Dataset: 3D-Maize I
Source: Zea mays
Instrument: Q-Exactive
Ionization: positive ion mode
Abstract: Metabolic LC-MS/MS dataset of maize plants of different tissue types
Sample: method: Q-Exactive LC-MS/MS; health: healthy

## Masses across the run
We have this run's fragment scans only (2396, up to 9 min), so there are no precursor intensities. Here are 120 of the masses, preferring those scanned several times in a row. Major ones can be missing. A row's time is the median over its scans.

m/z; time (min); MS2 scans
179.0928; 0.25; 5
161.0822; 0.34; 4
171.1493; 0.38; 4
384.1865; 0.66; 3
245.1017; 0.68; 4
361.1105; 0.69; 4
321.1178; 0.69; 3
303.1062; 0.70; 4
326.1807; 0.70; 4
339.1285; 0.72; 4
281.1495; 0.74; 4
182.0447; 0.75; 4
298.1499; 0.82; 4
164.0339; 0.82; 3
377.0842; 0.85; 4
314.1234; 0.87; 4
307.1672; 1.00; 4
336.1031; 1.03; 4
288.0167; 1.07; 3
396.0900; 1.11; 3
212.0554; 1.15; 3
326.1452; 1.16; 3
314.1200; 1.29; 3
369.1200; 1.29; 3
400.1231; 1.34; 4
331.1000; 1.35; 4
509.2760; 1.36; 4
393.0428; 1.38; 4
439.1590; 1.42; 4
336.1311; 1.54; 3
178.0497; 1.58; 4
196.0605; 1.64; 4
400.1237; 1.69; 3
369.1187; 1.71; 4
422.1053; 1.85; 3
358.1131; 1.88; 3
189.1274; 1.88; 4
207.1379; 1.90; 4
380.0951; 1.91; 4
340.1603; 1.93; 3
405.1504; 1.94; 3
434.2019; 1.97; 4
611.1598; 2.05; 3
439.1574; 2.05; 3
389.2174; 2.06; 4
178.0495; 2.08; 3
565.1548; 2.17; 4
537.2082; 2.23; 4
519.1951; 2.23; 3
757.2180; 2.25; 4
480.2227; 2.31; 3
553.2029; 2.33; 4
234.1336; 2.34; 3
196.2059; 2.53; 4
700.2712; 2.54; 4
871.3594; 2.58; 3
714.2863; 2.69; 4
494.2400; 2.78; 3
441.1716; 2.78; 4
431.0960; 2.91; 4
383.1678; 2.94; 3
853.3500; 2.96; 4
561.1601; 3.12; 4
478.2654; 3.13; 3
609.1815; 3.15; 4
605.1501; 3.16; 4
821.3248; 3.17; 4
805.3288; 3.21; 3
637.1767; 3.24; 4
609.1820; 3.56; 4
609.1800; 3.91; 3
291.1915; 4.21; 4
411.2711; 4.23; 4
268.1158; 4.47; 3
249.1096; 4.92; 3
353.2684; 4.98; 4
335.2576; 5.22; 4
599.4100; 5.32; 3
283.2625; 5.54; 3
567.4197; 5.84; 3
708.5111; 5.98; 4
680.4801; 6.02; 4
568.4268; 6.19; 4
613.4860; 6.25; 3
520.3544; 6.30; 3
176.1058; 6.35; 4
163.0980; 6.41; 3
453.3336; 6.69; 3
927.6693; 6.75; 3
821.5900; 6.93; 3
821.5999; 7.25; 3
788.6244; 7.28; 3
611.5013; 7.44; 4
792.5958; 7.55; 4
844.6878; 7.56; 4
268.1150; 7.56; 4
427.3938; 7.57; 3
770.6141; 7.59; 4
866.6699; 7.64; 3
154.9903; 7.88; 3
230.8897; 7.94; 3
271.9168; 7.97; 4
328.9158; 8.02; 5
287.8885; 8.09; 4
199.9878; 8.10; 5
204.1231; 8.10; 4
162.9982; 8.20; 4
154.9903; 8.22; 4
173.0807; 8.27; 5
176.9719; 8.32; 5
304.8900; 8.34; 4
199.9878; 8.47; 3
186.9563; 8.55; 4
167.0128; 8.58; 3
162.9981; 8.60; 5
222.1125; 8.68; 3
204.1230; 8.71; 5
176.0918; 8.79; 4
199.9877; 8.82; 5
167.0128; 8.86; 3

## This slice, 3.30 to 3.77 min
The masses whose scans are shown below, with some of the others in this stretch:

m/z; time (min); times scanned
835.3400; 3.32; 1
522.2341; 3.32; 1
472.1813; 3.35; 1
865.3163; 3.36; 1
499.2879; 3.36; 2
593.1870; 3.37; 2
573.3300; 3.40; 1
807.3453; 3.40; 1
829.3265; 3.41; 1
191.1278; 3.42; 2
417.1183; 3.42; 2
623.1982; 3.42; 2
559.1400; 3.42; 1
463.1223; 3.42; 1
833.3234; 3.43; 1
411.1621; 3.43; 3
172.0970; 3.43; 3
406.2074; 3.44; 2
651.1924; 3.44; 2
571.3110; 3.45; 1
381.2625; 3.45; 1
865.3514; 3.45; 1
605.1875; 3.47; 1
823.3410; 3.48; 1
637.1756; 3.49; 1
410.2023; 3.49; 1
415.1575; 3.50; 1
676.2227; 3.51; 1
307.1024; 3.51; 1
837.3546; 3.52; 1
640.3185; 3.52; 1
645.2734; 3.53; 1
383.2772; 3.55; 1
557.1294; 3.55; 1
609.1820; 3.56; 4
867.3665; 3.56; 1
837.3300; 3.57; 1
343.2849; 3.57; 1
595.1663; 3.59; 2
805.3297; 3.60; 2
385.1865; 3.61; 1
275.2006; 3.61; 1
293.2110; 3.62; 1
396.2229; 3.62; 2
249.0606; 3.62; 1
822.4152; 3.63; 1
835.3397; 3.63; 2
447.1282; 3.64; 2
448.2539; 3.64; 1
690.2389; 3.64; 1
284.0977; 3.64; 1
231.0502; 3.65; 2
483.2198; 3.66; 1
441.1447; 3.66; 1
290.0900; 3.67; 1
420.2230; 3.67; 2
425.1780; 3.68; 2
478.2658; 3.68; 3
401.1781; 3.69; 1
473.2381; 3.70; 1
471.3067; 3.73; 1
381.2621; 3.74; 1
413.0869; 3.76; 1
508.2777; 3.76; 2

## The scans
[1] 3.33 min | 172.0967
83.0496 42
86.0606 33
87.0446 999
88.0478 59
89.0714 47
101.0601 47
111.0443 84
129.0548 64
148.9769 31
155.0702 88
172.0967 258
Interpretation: The ion is C8H14NO3+.

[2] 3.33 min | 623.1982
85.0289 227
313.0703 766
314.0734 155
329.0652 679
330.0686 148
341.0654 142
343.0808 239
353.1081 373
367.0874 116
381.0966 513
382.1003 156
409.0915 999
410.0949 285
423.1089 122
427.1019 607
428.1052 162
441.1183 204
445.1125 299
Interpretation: Ion C29H35O15+, likely [M+H]+ of C29H34O15; structure open.

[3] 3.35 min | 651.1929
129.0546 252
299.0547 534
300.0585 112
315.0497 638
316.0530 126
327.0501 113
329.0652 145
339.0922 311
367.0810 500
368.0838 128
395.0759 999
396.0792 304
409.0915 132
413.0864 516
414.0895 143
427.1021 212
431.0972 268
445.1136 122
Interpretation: Ion C30H35O16+, likely [M+H]+ of C30H34O16; structure open.

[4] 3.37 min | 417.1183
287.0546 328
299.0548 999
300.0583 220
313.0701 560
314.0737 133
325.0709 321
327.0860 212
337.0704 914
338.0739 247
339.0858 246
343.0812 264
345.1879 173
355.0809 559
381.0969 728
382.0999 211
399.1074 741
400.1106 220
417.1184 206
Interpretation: [M+H]+ of C21H20O9; a weak lead is CC1OC(c2c(O)cc(O)c3c(=O)cc(-c4ccc(O)c(O)c4)oc23)CC(O)C1O or something close to it. Class: Flavonoids.
Structure candidates for C21H20O9 [M+H]+, most likely first: CC1OC(c2c(O)cc(O)c3c(=O)cc(-c4ccc(O)c(O)c4)oc23)CC(O)C1O (0.13); CC1OC(c2c(O)cc3oc(-c4ccc(O)c(O)c4)cc(=O)c3c2O)CC(O)C1O (0.04); none of these (0.83)

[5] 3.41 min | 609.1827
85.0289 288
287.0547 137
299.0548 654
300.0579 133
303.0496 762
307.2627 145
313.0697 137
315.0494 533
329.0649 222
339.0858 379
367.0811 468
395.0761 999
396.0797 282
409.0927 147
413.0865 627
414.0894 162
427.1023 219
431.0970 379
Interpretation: The ion is C28H33O15+. Class: Flavonoids.

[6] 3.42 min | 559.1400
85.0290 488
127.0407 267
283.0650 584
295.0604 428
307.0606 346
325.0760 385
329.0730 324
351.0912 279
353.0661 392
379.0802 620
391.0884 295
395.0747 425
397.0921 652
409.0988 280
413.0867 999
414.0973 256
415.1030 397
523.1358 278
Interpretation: Small ions: 85.0290 C4H5O2+.

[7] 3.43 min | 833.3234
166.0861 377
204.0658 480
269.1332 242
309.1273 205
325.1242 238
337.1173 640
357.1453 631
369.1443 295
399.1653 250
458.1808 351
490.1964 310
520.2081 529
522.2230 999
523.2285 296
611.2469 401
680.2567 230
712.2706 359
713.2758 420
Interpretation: Best ion formula, uncertain: C42H49N4O14+. Class: Tetrapyrroles and derivatives.

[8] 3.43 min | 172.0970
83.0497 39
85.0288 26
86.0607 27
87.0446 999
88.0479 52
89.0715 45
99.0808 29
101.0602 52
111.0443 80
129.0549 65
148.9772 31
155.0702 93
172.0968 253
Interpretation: The ion is C8H14NO3+.

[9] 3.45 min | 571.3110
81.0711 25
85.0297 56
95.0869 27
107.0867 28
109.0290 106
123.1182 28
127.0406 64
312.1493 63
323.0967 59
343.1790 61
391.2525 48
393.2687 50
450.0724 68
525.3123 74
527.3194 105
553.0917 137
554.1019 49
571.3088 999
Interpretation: Small ions: 109.0290 C6H5O2+.

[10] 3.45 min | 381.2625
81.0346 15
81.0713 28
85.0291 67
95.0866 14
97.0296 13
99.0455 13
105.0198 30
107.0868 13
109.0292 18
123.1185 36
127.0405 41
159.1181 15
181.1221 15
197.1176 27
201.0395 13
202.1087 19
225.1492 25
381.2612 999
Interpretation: Small ions: 109.0292 C6H5O2+, 85.0291 C4H5O2+.

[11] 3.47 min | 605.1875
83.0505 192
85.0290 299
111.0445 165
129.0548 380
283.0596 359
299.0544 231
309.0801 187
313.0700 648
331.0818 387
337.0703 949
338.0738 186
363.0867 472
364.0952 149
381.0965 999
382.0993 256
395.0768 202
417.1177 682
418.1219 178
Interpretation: Ion C29H33O14+, likely [M+H]+ of C29H32O14; structure open.

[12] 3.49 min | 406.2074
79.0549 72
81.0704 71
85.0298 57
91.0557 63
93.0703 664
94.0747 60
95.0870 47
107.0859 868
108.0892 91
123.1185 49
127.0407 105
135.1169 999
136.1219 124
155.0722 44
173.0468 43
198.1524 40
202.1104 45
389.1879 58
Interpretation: Ion C18H32NO9+, likely [M+NH4]+ of C18H28O9; structure open.

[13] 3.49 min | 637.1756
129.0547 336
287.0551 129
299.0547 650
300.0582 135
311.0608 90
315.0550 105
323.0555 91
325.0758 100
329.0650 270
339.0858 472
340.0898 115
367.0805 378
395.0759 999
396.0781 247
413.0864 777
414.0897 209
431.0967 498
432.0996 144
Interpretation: Ion C29H33O16+, likely [M+H]+ of C29H32O16; structure open.

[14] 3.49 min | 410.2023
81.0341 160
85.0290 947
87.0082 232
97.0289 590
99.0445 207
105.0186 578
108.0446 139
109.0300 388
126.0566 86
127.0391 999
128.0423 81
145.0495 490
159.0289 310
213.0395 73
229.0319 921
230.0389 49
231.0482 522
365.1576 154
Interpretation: Ion C17H32NO10+, likely [M+NH4]+ of C17H28O10; structure open.
Structure candidates for C17H28O10 [M+NH4]+, most likely first: CCCCCCCC(=O)OC1OC(COC(=O)CC(=O)O)C(O)C(O)C1O (in silico) (0.19); none of these (0.81)

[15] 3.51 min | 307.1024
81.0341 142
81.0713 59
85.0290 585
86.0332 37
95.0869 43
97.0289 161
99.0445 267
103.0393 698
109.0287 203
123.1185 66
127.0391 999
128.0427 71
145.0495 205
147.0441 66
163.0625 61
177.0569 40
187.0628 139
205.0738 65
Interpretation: The ion is C12H19O9+.

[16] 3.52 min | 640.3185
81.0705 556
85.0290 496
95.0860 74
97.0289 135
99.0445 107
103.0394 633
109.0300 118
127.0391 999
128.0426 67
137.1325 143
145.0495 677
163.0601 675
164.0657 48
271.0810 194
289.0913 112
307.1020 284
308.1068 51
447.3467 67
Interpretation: Ion C28H50NO15+, likely [M+NH4]+ of C28H46O15; structure open. Class: Saccharolipids.

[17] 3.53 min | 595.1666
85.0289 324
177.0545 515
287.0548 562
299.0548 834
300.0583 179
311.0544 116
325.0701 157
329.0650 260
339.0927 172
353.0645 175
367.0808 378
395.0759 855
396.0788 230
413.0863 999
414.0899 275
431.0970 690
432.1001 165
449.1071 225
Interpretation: The ion is C27H31O15+.

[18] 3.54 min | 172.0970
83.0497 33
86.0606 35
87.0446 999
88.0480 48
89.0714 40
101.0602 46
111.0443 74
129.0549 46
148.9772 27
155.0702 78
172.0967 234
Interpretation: The ion is C8H14NO3+.

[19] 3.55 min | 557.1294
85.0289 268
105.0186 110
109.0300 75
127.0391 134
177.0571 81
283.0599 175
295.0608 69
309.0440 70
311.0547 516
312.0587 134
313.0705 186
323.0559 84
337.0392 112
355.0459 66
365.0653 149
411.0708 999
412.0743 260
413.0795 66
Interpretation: Precursor loses C6H10O4 to 411.0708. Small ions: 105.0186 C3H5O4+, 85.0289 C4H5O2+.

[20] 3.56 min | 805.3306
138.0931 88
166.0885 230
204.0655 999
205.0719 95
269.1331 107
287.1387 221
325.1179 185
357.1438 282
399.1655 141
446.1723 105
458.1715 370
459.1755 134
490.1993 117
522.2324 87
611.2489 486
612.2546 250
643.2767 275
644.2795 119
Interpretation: Tentative: Ep-PxB-5 (C41H48N4O13, [M+H]+), C=CC1=C(C)C(=Cc2[nH]c(C3c4[nH]c(Cc5[nH]c(C=O)c(C)c5CCOC5OC(CO)C(O)C(O)C5O)c(C)c4C(=O)C3C(=O)OC)c(CCC(=O)O)c2C)NC1=O, or a close isomer.

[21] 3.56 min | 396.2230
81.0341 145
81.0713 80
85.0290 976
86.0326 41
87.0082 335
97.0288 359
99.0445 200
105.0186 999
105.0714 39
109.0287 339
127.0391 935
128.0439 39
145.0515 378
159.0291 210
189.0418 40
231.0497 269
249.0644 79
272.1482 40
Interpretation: Ion C17H34NO9+, likely [M+NH4]+ of C17H30O9; structure open.
Structure candidates for C17H30O9 [M+NH4]+, most likely first: CCCCCCCCOC1OC(COC(=O)CC(=O)O)C(O)C(O)C1O (in silico) (0.17); none of these (0.83)

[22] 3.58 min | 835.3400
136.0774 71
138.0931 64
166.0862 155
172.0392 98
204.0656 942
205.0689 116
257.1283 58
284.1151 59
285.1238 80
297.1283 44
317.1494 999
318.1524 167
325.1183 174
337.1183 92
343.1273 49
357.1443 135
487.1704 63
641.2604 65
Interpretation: Ion C42H51N4O14+, likely [M+H]+ of C42H50N4O14; structure open. Class: Tetrapyrroles and derivatives.

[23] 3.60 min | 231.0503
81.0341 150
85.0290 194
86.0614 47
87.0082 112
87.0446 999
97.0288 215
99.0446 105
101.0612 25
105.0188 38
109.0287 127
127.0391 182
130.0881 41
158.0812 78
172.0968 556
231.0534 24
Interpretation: Best ion formula, uncertain: C9H11O7+.
Structure candidates for C9H14O9 [M+H-2H2O]+, most likely first: O=C(O)CC(=O)OCC1OC(O)C(O)C(O)C1O (0.27); none of these (0.73)

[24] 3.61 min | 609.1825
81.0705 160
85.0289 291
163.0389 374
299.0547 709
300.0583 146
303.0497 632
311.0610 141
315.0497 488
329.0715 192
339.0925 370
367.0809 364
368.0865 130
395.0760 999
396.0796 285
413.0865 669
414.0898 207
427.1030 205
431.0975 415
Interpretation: The ion is C28H33O15+.

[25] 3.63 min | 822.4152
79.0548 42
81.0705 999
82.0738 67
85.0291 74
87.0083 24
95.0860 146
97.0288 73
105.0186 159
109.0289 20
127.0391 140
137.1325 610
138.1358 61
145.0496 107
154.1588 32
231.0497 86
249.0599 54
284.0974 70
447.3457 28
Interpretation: Ion C38H64NO18+, likely [M+NH4]+ of C38H60O18; structure open.

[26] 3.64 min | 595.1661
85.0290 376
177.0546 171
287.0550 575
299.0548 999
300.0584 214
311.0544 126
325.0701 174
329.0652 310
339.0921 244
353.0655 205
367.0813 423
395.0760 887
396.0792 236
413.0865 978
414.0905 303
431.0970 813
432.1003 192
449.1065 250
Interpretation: The ion is C27H31O15+.

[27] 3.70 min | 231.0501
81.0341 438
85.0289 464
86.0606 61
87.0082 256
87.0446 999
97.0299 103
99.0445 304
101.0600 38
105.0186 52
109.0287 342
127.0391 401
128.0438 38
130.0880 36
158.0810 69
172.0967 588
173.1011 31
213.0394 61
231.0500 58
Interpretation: Best ion formula, uncertain: C9H11O7+.
Structure candidates for C9H14O9 [M+H-2H2O]+, most likely first: O=C(O)CC(=O)OCC1OC(O)C(O)C(O)C1O (0.27); none of these (0.73)

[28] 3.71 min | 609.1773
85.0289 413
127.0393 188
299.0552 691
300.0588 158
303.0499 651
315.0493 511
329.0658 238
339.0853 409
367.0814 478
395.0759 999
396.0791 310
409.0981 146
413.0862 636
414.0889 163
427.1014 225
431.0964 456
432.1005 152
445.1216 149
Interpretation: Ion C28H33O15+, likely [M+H]+ of C28H32O15; structure open.

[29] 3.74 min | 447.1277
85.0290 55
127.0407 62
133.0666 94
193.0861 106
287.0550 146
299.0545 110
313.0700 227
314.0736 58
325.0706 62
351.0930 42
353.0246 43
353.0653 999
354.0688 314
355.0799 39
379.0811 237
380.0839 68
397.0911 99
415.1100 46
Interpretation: Ion C22H23O10+, likely [M+H]+ of C22H22O10; structure open.

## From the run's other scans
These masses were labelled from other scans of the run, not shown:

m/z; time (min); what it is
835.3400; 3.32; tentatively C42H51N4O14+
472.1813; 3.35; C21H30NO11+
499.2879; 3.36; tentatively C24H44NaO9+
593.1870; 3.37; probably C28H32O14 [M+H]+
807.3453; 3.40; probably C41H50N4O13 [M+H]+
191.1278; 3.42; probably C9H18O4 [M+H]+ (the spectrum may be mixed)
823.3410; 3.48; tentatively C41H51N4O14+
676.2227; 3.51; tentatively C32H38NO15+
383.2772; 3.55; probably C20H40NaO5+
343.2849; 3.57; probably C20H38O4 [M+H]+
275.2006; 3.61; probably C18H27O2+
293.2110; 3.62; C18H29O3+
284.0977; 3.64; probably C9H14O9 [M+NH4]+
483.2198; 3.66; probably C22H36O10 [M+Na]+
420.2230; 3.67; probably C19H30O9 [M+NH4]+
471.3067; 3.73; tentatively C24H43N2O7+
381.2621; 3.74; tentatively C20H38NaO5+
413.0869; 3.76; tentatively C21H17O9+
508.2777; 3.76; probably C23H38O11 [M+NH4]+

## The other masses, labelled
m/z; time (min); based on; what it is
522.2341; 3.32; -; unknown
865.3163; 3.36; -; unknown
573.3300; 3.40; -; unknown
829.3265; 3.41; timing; probably [M+Na]+ of the molecule that gives 807.3453 (C41H50N4O13)
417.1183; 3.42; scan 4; tentatively CC1OC(c2c(O)cc(O)c3c(=O)cc(-c4ccc(O)c(O)c4)oc23)CC(O)C1O or an isomer, C21H20O9 [M+H]+
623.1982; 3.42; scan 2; probably C29H34O15 [M+H]+
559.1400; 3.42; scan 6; unknown
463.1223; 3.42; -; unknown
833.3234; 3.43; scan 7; tentatively C42H49N4O14+
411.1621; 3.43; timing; probably [M+Na]+ of the molecule that gives 406.2074 (C18H28O9)
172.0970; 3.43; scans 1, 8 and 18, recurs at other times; C8H14NO3+ (perhaps background, or a peak's tail)
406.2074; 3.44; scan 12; probably C18H28O9 [M+NH4]+
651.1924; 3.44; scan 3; probably C30H34O16 [M+H]+
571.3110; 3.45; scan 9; unknown
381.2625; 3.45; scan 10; unknown
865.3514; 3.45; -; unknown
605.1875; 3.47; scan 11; probably C29H32O14 [M+H]+
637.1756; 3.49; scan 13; probably C29H32O16 [M+H]+
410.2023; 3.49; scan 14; probably C17H28O10 [M+NH4]+
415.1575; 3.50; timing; probably [M+Na]+ of the molecule that gives 410.2023 (C17H28O10)
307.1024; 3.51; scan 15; C12H19O9+
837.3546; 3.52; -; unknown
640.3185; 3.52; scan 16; probably C28H46O15 [M+NH4]+
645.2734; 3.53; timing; probably [M+Na]+ of the molecule that gives 640.3185 (C28H46O15)
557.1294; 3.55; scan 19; unknown
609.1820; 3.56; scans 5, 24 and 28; probably C28H32O15 [M+H]+
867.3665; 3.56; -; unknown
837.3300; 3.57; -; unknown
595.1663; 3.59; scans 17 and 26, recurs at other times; C27H31O15+ (perhaps background, or a peak's tail)
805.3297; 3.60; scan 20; tentatively Ep-PxB-5 or an isomer, C41H48N4O13 [M+H]+
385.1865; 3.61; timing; probably [M+H-H2O]+ of the molecule that gives 420.2230 (C19H30O9)
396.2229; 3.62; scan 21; probably C17H30O9 [M+NH4]+
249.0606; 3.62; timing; probably [M+H-H2O]+ of the molecule that gives 284.0977 (C9H14O9)
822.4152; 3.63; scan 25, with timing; probably [2M+NH4]+ of the molecule that gives 420.2230 (C19H30O9)
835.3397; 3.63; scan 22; probably C42H50N4O14 [M+H]+
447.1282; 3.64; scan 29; probably C22H22O10 [M+H]+
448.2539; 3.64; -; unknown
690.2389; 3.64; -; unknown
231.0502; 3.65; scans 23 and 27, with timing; probably [M+H-2H2O]+ of the molecule that gives 284.0977 (C9H14O9)
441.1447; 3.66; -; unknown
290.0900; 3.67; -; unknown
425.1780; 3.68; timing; probably [M+Na]+ of the molecule that gives 420.2230 (C19H30O9)
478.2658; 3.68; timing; probably [M+NH4]+ of the molecule that gives 483.2198 (C22H36O10)
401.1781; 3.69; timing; probably [M+Na]+ of the molecule that gives 396.2229 (C17H30O9)
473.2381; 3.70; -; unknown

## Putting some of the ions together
- At 3.40 min, 2 masses probably come from one molecule, C41H50N4O13: 807.3453 [M+H]+ and 829.3265 [M+Na]+.
- At 3.44 min, 2 masses probably come from one molecule, C18H28O9: 406.2074 [M+NH4]+ and 411.1621 [M+Na]+.
- At 3.49 min, 2 masses probably come from one molecule, C17H28O10: 410.2023 [M+NH4]+ and 415.1575 [M+Na]+.
- At 3.52 min, 2 masses probably come from one molecule, C28H46O15: 640.3185 [M+NH4]+ and 645.2734 [M+Na]+.
- At 3.62 min, 2 masses probably come from one molecule, C17H30O9: 396.2229 [M+NH4]+ and 401.1781 [M+Na]+.
- At 3.64 min, 3 masses probably come from one molecule, C9H14O9: 284.0977 [M+NH4]+, 249.0606 [M+H-H2O]+ and 231.0502 [M+H-2H2O]+.
- At 3.66 min, 2 masses probably come from one molecule, C22H36O10: 483.2198 [M+Na]+ and 478.2658 [M+NH4]+.
- At 3.67 min, 4 masses probably come from one molecule, C19H30O9: 420.2230 [M+NH4]+, 425.1780 [M+Na]+, 385.1865 [M+H-H2O]+ and 822.4152 [2M+NH4]+.